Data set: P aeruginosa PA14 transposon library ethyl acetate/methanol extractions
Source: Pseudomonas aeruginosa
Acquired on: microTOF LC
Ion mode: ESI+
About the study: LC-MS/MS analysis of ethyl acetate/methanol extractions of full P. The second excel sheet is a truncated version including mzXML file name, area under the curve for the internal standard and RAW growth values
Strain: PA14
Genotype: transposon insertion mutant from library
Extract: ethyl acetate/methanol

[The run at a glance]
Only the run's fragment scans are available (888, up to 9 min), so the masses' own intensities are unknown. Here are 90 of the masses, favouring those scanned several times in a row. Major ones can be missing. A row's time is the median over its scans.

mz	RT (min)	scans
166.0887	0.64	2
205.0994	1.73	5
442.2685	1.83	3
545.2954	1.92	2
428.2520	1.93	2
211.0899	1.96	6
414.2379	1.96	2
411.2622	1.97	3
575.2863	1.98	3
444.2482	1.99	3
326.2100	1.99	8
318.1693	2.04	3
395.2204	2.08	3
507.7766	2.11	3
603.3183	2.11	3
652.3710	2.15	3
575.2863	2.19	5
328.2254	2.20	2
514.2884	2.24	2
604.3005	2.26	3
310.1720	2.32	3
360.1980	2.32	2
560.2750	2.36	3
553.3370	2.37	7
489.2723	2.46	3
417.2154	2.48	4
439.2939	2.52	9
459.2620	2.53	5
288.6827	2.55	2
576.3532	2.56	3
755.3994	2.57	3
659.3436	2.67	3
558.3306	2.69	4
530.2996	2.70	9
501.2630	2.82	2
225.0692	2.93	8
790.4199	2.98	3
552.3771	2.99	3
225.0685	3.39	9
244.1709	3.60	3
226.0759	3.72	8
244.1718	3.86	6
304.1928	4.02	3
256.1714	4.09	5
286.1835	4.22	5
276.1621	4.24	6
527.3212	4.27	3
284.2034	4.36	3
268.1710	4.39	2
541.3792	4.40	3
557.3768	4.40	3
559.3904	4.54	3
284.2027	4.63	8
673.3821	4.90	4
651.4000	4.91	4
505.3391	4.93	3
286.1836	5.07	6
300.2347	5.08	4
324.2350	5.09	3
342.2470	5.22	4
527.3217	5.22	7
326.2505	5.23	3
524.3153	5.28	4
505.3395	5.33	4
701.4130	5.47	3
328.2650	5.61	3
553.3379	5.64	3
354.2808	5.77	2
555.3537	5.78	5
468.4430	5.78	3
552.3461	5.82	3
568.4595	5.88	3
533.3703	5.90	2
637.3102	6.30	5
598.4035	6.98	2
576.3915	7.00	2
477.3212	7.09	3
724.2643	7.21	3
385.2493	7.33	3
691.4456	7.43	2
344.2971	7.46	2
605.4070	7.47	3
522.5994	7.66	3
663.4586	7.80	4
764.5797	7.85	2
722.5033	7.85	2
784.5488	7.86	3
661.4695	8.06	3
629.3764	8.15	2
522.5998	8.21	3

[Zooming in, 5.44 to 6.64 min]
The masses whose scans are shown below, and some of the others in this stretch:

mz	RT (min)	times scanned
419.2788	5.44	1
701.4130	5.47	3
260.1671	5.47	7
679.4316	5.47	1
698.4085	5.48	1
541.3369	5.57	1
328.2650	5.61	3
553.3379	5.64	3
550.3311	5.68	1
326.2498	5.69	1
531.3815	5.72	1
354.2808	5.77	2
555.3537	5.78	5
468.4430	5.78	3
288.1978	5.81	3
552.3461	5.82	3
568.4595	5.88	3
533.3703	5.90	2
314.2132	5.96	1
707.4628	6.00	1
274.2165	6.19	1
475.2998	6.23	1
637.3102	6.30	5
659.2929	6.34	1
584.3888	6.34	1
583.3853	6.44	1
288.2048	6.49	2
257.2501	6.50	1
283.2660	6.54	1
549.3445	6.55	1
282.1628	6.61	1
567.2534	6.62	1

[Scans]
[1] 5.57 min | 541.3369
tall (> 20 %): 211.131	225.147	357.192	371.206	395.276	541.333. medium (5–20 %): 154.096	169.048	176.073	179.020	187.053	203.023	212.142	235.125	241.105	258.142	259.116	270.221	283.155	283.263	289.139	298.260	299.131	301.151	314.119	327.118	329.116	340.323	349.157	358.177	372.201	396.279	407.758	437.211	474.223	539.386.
Ion formula probably C27H50NaO9+. This scan alone may not settle the call.
Annotated peaks: m/z 541.333 C27H50NaO9+ (precursor); m/z 395.276 C21H40NaO5+; m/z 301.151 C11H25O9+; m/z 299.131 C11H23O9+; m/z 283.263 C18H35O2+; m/z 283.155 C15H23O5+; m/z 179.020 C5H7O7+

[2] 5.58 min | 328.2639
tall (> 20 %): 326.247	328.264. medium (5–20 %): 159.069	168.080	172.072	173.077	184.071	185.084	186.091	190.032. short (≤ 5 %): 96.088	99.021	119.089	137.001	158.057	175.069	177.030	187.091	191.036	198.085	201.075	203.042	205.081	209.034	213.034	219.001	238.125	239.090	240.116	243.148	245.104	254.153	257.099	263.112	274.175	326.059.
Ion formula probably C22H34NO+. This scan alone may not settle the call.

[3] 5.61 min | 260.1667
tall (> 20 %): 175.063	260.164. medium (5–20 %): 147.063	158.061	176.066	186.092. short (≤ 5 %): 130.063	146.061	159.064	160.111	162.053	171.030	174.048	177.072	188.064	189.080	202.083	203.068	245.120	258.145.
Tentatively 2-heptyl-3-hydroxy-4(1H)-Quinolone, CCCCCCCc1nc2ccccc2c(O)c1O (C16H21NO2, [M+H]+).
Annotated peaks: m/z 260.164 C16H22NO2+ (precursor); m/z 186.092 C12H12NO+ (loss of C4H10O); m/z 160.111 C11H14N+; m/z 158.061 C10H8NO+; m/z 146.061 C9H8NO+
Candidates for C16H21NO2 [M+H]+, with the chance of each: 2-heptyl-3-hydroxy-4(1H)-Quinolone, CCCCCCCc1nc2ccccc2c(O)c1O 0.51; not listed 0.49

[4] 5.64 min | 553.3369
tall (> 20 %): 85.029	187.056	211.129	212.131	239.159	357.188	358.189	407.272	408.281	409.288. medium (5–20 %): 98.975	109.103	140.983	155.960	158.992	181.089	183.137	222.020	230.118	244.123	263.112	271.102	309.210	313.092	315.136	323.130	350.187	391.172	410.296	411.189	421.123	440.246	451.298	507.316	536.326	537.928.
Likely formula C28H50O9 ([M+Na]+, ion C28H50NaO9+). Likely class: Fatty Acyls. This scan alone may not settle the call.
Annotated peaks: m/z 451.298 C24H44NaO6+; m/z 409.288 C22H42NaO5+; m/z 407.272 C22H40NaO5+; m/z 323.130 C11H24NaO9+; m/z 313.092 C12H18NaO8+; m/z 271.102 C9H19O9+; m/z 211.129 C10H20NaO3+; m/z 158.992 C5H3O6+; m/z 109.103 C8H13+; m/z 85.029 C4H5O2+
Candidates for C28H50O9 [M+Na]+, with the chance of each: CCCCCCC=CCC(CC(=O)OC(CCCCCCC)CC(=O)O)OC1OC(C)C(O)C(O)C1O 0.18; CCCCCCCC=CC(CC(=O)O)OC(=O)CC(CCCCCCC)OC1OC(C)C(O)C(O)C1O (in silico) 0.06; not listed 0.76

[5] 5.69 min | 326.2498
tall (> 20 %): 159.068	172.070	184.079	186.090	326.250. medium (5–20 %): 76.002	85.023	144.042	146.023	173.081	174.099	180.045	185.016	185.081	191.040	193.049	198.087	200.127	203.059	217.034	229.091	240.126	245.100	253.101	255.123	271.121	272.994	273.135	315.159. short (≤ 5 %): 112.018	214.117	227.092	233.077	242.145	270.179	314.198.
Ion formula probably C22H32NO+. This scan alone may not settle the call.

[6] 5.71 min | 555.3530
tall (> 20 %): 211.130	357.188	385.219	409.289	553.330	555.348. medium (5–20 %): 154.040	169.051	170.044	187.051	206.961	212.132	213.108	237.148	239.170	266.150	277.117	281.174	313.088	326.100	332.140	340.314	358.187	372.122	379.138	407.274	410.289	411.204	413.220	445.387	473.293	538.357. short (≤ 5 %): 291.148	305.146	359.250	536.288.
[M+Na]+ of C28H52O9; a weak lead is CCCCCCCCCC(CC(=O)O)OC(=O)CC(CCCCCCC)OC1OC(C)C(O)C(O)C1O or something close to it. Likely class: Fatty Acyls.
Annotated peaks: m/z 555.348 C28H52NaO9+ (precursor); m/z 411.204 C19H32NaO8+; m/z 409.289 C22H42NaO5+; m/z 407.274 C22H40NaO5+; m/z 313.088 C12H18NaO8+; m/z 213.108 C9H18NaO4+; m/z 211.130 C10H20NaO3+; m/z 169.051 C8H9O4+
Candidates for C28H52O9 [M+Na]+, with the chance of each: CCCCCCCCCC(CC(=O)O)OC(=O)CC(CCCCCCC)OC1OC(C)C(O)C(O)C1O 0.44; CCCCCCCCCC(CC(=O)OC(CCCCCCC)CC(=O)O)OC1OC(C)C(O)C(O)C1O 0.11; not listed 0.45

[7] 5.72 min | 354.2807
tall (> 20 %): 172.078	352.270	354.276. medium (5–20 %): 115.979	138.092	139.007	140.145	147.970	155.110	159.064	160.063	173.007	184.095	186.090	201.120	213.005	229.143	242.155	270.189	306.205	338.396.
Ion formula probably C24H36NO+. This scan alone may not settle the call.

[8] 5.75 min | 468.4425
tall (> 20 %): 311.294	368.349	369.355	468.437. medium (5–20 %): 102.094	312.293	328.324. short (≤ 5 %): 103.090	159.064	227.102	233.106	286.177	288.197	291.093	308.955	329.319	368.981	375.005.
[M+H]+ of C29H57NO3; a weak lead is CCCCCCCCCCCCCCCCCC(=O)OCCN1C(C)(C)CC(O)CC1(C)C or something close to it. Likely class: Fatty Acyls.
Annotated peaks: m/z 468.437 C29H58NO3+ (precursor); m/z 368.349 C23H46NO2+; m/z 328.324 C20H42NO2+; m/z 312.293 C19H38NO2+; m/z 311.294 C20H39O2+

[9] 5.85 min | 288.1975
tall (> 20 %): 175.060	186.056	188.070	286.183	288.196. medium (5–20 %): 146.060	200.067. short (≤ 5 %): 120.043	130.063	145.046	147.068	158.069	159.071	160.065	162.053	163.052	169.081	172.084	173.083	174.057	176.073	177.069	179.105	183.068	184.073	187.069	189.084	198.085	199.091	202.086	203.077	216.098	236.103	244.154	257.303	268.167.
Likely magnesium adduct ion: MgC14H29N2ONa+.

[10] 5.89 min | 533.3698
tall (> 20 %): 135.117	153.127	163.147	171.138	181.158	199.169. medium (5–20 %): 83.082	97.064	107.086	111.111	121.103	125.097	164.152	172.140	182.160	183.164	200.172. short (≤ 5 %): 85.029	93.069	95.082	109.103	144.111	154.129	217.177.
[M+H]+ of C28H52O9; a weak lead is CCCCCCCCCC(CC(=O)OC(CCCCCCC)CC(=O)O)OC1OC(C)C(O)C(O)C1O or something close to it. Likely class: Fatty Acyls.
Annotated peaks: m/z 199.169 C12H23O2+; m/z 181.158 C12H21O+; m/z 171.138 C10H19O2+; m/z 163.147 C12H19+; m/z 153.127 C10H17O+; m/z 135.117 C10H15+; m/z 125.097 C8H13O+; m/z 121.103 C9H13+; m/z 107.086 C8H11+; m/z 97.064 C6H9O+; m/z 93.069 C7H9+; m/z 85.029 C4H5O2+
Candidates for C28H52O9 [M+H]+, with the chance of each: CCCCCCCCCC(CC(=O)OC(CCCCCCC)CC(=O)O)OC1OC(C)C(O)C(O)C1O 0.26; CCCCCCCCCC(CC(=O)O)OC(=O)CC(CCCCCCC)OC1OC(C)C(O)C(O)C1O 0.18; not listed 0.56

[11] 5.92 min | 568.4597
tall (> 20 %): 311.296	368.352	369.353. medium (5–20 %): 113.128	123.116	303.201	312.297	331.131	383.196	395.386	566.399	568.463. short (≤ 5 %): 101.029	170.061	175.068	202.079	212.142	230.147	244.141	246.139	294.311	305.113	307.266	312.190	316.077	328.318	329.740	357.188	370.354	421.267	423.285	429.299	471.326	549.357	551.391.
Likely formula C33H61NO6 ([M+H]+, ion C33H62NO6+). This scan alone may not settle the call.
Annotated peaks: m/z 568.463 C33H62NO6+ (precursor); m/z 395.386 C26H51O2+; m/z 368.352 C23H46NO2+; m/z 311.296 C20H39O2+; m/z 170.061 C11H8NO+; m/z 123.116 C9H15+
Candidates for C33H61NO6 [M+H]+, with the chance of each: CCCCCCCCCCCCCCCCCC(=O)OCCN1C(C)(C)CC(OC(=O)CCC(=O)O)CC1(C)C (in silico) 0.16; not listed 0.84

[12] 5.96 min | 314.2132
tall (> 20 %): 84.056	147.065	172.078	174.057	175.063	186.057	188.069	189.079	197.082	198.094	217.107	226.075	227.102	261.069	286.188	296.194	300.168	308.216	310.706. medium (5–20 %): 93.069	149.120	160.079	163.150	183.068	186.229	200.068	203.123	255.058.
Ion formula probably C20H28NO2+.

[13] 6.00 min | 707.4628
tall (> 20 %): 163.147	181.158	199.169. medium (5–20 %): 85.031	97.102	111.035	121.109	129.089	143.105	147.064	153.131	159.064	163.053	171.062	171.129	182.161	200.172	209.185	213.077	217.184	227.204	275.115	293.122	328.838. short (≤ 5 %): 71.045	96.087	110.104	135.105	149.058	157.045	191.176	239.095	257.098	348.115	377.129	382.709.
Ion formula probably C36H67O13+. This scan alone may not settle the call.
Annotated peaks: m/z 293.122 C12H21O8+; m/z 275.115 C12H19O7+; m/z 257.098 C19H13O+; m/z 213.077 C10H13O5+; m/z 199.169 C12H23O2+; m/z 181.158 C12H21O+; m/z 163.147 C12H19+; m/z 163.053 C13H7+; m/z 159.064 C7H11O4+; m/z 147.064 C6H11O4+; m/z 143.105 C8H15O2+; m/z 97.102 C7H13+
Candidates for C36H66O13 [M+H]+, with the chance of each: CCCCCCCCCC(CC(=O)O)OC(=O)CC(CCCCCCCCC)OC1OC(C)C(O)C(O)C1OC1OC(C)C(O)C(O)C1O 0.13; not listed 0.87

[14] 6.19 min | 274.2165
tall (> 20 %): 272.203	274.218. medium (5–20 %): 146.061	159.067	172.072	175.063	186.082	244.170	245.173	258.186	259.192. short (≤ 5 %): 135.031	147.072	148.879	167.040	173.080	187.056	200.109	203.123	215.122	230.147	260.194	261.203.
The ion is C18H28NO+. This scan alone may not settle the call.

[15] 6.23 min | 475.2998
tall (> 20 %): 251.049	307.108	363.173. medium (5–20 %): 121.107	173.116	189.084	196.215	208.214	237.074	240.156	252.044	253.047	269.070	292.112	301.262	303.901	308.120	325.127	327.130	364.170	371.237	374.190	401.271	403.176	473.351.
Likely formula C28H43O4P ([M+H]+, ion C28H44O4P+).

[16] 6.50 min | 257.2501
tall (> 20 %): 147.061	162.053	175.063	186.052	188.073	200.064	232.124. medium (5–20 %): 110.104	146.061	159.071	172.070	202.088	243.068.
Ion formula probably C16H33O2+. This scan alone may not settle the call. Much of the strong signal is not assigned to this ion.

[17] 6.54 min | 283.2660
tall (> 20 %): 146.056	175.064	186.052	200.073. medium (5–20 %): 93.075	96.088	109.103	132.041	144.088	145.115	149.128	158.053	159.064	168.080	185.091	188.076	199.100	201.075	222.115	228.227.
Ion formula probably C18H35O2+. This scan alone may not settle the call. Much of the strong signal is not assigned to this ion.

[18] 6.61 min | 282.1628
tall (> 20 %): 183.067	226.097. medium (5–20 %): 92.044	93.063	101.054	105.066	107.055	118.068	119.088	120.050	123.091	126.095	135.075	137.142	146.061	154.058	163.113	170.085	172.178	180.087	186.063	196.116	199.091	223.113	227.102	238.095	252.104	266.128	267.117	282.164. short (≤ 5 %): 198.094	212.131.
Ion formula probably C17H20N3O+. This scan alone may not settle the call.
Annotated peaks: m/z 266.128 C16H16N3O+ (loss of CH4); m/z 238.095 C14H12N3O+ (loss of C3H8); m/z 226.097 C13H12N3O+ (loss of C4H8); m/z 223.113 C16H15O+ (loss of CH5N3); m/z 198.094 C13H12NO+ (loss of C4H8N2); m/z 163.113 C11H15O+; m/z 146.061 C9H8NO+; m/z 123.091 C7H11N2+

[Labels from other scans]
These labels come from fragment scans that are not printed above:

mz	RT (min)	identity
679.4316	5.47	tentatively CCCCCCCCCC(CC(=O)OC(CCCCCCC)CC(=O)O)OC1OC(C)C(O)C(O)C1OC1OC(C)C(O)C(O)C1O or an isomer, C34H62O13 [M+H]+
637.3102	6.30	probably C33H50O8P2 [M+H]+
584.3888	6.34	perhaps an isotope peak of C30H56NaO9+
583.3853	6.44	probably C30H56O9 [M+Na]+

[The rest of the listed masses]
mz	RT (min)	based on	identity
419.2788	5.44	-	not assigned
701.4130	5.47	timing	probably [M+Na]+ of the molecule that gives 679.4316 (C34H62O13)
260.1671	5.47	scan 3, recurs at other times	tentatively 2-heptyl-3-hydroxy-4(1H)-Quinolone, C16H21NO2 [M+H]+ (perhaps background, or a peak's tail)
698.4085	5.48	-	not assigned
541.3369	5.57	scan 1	tentatively C27H50NaO9+
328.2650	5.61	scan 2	tentatively C22H34NO+
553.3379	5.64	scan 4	probably C28H50O9 [M+Na]+
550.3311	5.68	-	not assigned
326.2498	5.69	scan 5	tentatively C22H32NO+
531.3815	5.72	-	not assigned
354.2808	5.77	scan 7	tentatively C24H36NO+
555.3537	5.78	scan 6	tentatively CCCCCCCCCC(CC(=O)O)OC(=O)CC(CCCCCCC)OC1OC(C)C(O)C(O)C1O or an isomer, C28H52O9 [M+Na]+
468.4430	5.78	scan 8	tentatively CCCCCCCCCCCCCCCCCC(=O)OCCN1C(C)(C)CC(O)CC1(C)C or an isomer, C29H57NO3 [M+H]+, usually a lab contaminant
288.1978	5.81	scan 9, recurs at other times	probably a magnesium adduct ion (perhaps background, or a peak's tail)
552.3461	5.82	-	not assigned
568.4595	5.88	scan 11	probably C33H61NO6 [M+H]+
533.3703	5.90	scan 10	tentatively CCCCCCCCCC(CC(=O)OC(CCCCCCC)CC(=O)O)OC1OC(C)C(O)C(O)C1O or an isomer, C28H52O9 [M+H]+
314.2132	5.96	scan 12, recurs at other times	tentatively C20H28NO2+ (perhaps background, or a peak's tail)
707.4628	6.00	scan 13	tentatively C36H67O13+
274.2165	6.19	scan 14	probably C18H28NO+
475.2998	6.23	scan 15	probably C28H43O4P [M+H]+
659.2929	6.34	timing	probably [M+Na]+ of the molecule that gives 637.3102 (C33H50O8P2)
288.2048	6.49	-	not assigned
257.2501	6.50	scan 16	tentatively C16H33O2+ (the spectrum may be mixed)
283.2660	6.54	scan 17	tentatively C18H35O2+ (the spectrum may be mixed)
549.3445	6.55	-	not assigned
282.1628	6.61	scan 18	tentatively C17H20N3O+
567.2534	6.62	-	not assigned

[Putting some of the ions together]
- At 5.47 min, 2 masses probably come from one molecule, tentatively CCCCCCCCCC(CC(=O)OC(CCCCCCC)CC(=O)O)OC1OC(C)C(O)C(O)C1OC1OC(C)C(O)C(O)C1O or an isomer (C34H62O13): 679.4316 [M+H]+ and 701.4130 [M+Na]+.
- At 6.30 min, 2 masses probably come from one molecule, C33H50O8P2: 637.3102 [M+H]+ and 659.2929 [M+Na]+.